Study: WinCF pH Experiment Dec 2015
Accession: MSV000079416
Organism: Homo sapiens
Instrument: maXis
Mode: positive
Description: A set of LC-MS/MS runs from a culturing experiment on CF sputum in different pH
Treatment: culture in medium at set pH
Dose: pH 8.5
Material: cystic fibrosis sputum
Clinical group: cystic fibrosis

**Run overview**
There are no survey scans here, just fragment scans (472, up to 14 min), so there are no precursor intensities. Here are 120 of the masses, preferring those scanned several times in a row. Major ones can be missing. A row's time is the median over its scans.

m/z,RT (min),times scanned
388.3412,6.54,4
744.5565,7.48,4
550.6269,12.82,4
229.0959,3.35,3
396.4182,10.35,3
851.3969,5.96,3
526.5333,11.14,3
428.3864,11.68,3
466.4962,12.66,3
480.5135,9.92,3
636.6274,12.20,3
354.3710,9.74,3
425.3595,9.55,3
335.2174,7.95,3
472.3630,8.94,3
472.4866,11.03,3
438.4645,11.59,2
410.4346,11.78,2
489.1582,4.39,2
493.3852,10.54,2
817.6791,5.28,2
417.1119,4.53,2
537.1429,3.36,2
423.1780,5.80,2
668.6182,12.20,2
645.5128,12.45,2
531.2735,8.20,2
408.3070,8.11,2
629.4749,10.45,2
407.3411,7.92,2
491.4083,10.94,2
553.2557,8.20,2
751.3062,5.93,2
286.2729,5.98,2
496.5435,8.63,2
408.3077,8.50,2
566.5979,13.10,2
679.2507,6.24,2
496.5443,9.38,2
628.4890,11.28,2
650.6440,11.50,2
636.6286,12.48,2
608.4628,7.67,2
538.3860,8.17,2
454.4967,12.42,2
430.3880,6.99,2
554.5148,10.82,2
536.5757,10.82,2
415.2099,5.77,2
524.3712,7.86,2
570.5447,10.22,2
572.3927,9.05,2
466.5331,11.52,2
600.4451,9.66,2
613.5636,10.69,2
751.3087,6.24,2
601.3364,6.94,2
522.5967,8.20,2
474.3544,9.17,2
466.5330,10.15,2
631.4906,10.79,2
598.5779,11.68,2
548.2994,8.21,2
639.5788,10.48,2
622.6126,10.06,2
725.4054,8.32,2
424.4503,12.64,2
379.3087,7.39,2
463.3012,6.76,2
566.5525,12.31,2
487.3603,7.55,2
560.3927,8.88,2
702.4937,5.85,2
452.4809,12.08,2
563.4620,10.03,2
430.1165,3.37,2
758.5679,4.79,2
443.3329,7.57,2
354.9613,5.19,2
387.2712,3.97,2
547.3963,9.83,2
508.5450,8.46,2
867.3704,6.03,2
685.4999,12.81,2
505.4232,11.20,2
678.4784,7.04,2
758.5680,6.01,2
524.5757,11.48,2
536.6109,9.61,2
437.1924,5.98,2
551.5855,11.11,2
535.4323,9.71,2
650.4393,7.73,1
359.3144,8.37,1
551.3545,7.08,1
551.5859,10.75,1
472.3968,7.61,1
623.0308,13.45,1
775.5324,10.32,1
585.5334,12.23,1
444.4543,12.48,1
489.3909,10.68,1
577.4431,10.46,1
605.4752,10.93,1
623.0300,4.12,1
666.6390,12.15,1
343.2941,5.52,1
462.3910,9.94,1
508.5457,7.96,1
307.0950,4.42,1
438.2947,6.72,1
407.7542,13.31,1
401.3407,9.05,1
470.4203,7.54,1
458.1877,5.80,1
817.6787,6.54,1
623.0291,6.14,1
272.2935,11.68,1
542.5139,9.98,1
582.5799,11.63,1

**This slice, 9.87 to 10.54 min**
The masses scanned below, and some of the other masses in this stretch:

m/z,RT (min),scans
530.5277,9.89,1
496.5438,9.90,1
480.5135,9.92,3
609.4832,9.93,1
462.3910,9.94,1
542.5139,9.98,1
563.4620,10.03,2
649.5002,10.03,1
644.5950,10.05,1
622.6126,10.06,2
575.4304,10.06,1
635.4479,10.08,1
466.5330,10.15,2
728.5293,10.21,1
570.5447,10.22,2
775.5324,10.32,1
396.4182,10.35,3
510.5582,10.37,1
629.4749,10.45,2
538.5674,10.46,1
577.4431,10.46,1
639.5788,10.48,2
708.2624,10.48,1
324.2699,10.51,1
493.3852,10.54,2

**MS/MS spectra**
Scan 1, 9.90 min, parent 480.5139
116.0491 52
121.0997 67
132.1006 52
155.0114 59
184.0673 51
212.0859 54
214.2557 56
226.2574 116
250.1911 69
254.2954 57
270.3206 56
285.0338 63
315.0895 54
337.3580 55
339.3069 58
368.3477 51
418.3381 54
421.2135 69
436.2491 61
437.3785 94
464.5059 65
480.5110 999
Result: Tentative composition C32H66NO+. This scan alone may not settle the call.

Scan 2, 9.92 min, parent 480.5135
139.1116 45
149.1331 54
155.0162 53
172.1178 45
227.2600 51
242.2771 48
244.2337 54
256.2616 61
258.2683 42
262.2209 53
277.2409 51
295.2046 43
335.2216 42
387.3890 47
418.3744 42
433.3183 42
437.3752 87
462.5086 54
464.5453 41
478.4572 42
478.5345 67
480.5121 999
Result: Tentative composition C32H66NO+. This scan alone may not settle the call.

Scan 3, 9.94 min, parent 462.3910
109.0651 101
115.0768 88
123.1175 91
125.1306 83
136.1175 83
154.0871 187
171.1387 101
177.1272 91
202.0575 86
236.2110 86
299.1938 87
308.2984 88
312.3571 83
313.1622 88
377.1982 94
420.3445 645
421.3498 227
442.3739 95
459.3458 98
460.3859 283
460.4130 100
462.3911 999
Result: Neutral losses: C3H6 to 420.3445. Small ions: 123.1175 C9H15+, 109.0651 C7H9O+. No confident formula. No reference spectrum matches.

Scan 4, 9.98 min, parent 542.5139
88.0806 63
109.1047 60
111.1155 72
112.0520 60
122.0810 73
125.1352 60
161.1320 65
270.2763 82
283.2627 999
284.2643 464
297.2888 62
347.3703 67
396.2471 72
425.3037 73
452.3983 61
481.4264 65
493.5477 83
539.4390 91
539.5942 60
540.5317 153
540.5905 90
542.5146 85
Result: Small ions: 161.1320 C12H17+, 122.0810 C4H12NO3+, 111.1155 C8H15+. No confident formula. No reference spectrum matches.

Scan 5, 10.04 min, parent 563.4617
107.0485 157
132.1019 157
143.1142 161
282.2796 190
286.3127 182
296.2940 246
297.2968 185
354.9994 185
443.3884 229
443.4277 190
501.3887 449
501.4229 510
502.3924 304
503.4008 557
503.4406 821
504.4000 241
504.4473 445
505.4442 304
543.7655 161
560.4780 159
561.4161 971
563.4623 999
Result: Neutral losses: C2H4O2 to 503.4406. Small ions: 132.1019 C6H14NO2+. No confident formula. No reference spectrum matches.

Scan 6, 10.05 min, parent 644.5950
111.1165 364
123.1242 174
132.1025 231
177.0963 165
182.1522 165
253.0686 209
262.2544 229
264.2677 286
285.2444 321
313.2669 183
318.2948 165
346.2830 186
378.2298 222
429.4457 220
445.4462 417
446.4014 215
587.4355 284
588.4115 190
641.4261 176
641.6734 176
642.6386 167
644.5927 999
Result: Tentative composition C40H79NNaO3+. This ion alone may not settle the call.

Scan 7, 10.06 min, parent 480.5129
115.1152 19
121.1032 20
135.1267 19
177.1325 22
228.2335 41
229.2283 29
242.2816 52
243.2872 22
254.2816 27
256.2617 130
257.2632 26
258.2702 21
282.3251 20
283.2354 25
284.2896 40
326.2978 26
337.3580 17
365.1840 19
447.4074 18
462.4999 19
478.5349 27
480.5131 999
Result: Tentative composition C32H66NO+.

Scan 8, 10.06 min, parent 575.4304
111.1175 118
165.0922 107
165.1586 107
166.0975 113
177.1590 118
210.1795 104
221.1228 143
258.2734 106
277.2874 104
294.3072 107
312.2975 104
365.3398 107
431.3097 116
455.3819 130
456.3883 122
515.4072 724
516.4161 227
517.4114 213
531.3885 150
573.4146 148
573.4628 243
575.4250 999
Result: Small ions: 111.1175 C8H15+. No confident formula. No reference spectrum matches.

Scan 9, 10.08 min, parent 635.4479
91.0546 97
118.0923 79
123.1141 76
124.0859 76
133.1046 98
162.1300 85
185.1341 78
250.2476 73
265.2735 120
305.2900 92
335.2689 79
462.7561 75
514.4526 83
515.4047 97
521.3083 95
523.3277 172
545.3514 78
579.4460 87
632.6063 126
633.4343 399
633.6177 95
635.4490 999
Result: Small ions: 124.0859 C6H10N3+, 91.0546 C7H7+. No confident formula. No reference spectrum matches.

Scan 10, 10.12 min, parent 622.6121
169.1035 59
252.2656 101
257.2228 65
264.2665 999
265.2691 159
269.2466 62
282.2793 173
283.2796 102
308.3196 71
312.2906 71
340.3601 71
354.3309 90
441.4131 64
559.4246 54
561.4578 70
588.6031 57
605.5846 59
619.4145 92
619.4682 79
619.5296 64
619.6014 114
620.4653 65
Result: Level 3: Cer 18:1;O2/22:0 | C40H79NO3 | [M+H]+.
Peaks:
605.5846: C40H77O3+
312.2906: C19H38NO2+
282.2793: C18H36NO+
269.2466: C17H33O2+
264.2665: C18H34N+

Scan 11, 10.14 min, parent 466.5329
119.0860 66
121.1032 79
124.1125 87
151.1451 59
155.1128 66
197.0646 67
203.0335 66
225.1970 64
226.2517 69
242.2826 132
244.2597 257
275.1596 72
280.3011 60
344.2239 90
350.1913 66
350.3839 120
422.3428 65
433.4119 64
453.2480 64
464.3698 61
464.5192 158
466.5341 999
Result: Tentative composition C32H68N+.

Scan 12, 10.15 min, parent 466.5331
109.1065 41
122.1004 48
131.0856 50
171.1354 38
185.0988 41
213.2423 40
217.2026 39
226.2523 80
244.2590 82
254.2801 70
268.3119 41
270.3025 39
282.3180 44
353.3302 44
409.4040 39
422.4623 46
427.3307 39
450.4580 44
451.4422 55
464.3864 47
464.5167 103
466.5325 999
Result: Tentative composition C32H68N+.

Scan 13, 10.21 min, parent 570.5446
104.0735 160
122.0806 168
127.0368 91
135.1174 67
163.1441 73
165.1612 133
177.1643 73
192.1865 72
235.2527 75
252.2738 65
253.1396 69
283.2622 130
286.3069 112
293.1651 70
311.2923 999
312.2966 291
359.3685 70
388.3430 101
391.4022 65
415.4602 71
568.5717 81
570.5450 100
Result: Ranked ion formulas (unconfirmed): C35H72NO4+, score 0.53. Assuming C35H72NO4+: fragments: 388.3430 C22H46NO4+, 311.2923 C20H39O2+, 283.2622 C18H35O2+, 177.1643 C13H21+, 135.1174 C10H15+. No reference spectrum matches.

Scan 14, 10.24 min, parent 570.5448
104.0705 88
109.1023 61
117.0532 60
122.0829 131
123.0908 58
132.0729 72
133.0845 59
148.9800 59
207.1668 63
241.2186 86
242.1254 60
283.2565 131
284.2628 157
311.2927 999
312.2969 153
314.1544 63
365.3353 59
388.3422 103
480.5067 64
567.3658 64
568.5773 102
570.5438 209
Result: Small ions: 123.0908 C7H11N2+, 117.0532 C5H9O3+, 104.0705 C4H10NO2+. Ranked ion formulas (unconfirmed): C35H72NO4+, score 0.35. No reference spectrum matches.

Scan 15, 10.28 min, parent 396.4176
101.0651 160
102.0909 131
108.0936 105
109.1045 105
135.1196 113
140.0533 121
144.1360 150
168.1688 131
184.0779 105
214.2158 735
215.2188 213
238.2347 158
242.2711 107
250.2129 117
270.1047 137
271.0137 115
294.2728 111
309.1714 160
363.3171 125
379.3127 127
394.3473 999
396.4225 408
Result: Tentative composition C26H54NO+. Much of the strong signal is not assigned to this ion.

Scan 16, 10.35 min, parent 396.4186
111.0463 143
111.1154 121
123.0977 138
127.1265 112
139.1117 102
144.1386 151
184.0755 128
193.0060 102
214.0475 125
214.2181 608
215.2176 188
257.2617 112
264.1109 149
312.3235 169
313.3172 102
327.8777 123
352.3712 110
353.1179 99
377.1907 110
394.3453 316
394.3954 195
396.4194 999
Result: Tentative composition C26H54NO+. This scan alone may not settle the call.

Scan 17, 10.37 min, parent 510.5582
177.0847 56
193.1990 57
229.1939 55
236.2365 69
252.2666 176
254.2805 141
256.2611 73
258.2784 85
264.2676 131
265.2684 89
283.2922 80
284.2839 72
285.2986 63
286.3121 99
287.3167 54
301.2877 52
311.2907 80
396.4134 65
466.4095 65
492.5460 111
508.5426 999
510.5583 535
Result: Tentative composition C34H72NO+.

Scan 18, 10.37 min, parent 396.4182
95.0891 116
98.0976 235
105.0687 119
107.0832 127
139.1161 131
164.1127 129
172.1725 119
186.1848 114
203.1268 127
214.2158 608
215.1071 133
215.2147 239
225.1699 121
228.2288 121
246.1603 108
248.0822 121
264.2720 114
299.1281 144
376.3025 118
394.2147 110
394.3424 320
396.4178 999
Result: Tentative composition C26H54NO+. Much of the strong signal is not assigned to this ion.

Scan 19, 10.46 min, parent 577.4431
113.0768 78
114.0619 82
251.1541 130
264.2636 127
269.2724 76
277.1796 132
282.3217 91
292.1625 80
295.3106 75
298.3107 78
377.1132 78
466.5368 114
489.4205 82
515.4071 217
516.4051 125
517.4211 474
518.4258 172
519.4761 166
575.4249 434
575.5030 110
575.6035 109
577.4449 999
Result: Tentative composition C35H61O6+.

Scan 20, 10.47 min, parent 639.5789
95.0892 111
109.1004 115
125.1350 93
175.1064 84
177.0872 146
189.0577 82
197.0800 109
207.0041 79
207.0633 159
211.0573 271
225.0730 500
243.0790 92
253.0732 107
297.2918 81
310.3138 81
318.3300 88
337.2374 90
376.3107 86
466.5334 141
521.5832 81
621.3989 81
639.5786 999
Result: Tentative composition C42H75N2O2+. This ion alone may not settle the call. Much of the strong signal is not assigned to this ion.

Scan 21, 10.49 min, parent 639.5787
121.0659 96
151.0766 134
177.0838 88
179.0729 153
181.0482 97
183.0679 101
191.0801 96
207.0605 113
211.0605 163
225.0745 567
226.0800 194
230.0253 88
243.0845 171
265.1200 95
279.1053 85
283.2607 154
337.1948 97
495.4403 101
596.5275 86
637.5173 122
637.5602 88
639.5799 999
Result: Tentative composition C42H75N2O2+. This ion alone may not settle the call.

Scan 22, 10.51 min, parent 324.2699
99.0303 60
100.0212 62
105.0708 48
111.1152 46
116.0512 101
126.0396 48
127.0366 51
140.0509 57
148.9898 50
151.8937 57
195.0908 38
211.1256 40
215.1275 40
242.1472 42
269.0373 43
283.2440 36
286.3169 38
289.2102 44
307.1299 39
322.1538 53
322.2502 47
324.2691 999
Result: Small ions: 111.1152 C8H15+. No confident formula. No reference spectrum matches.

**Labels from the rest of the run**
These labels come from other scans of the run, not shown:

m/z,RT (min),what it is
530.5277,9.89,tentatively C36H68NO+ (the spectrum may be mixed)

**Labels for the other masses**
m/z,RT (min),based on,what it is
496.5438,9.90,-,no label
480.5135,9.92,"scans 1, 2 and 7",tentatively C32H66NO+
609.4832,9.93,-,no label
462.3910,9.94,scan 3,no label
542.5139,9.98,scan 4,no label
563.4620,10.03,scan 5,no label
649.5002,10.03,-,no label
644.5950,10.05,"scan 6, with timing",probably [M+Na]+ of the molecule that gives 622.6126 (Cer 18:1;O2/22:0)
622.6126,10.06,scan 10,"Cer 18:1;O2/22:0, C40H79NO3 [M+H]+"
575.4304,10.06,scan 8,no label
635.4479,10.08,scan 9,no label
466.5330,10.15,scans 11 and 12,tentatively C32H68N+
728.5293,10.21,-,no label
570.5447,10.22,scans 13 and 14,no label
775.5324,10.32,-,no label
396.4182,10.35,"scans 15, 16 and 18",tentatively C26H54NO+ (the spectrum may be mixed)
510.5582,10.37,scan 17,tentatively C34H72NO+
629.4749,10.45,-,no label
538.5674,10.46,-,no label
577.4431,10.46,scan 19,tentatively C35H61O6+
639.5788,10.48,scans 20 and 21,tentatively C42H75N2O2+ (the spectrum may be mixed)
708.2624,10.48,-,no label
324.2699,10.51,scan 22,no label
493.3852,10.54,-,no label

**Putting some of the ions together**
- At 10.06 min, 2 masses probably come from one molecule, Cer 18:1;O2/22:0 (C40H79NO3): 622.6126 [M+H]+ and 644.5950 [M+Na]+.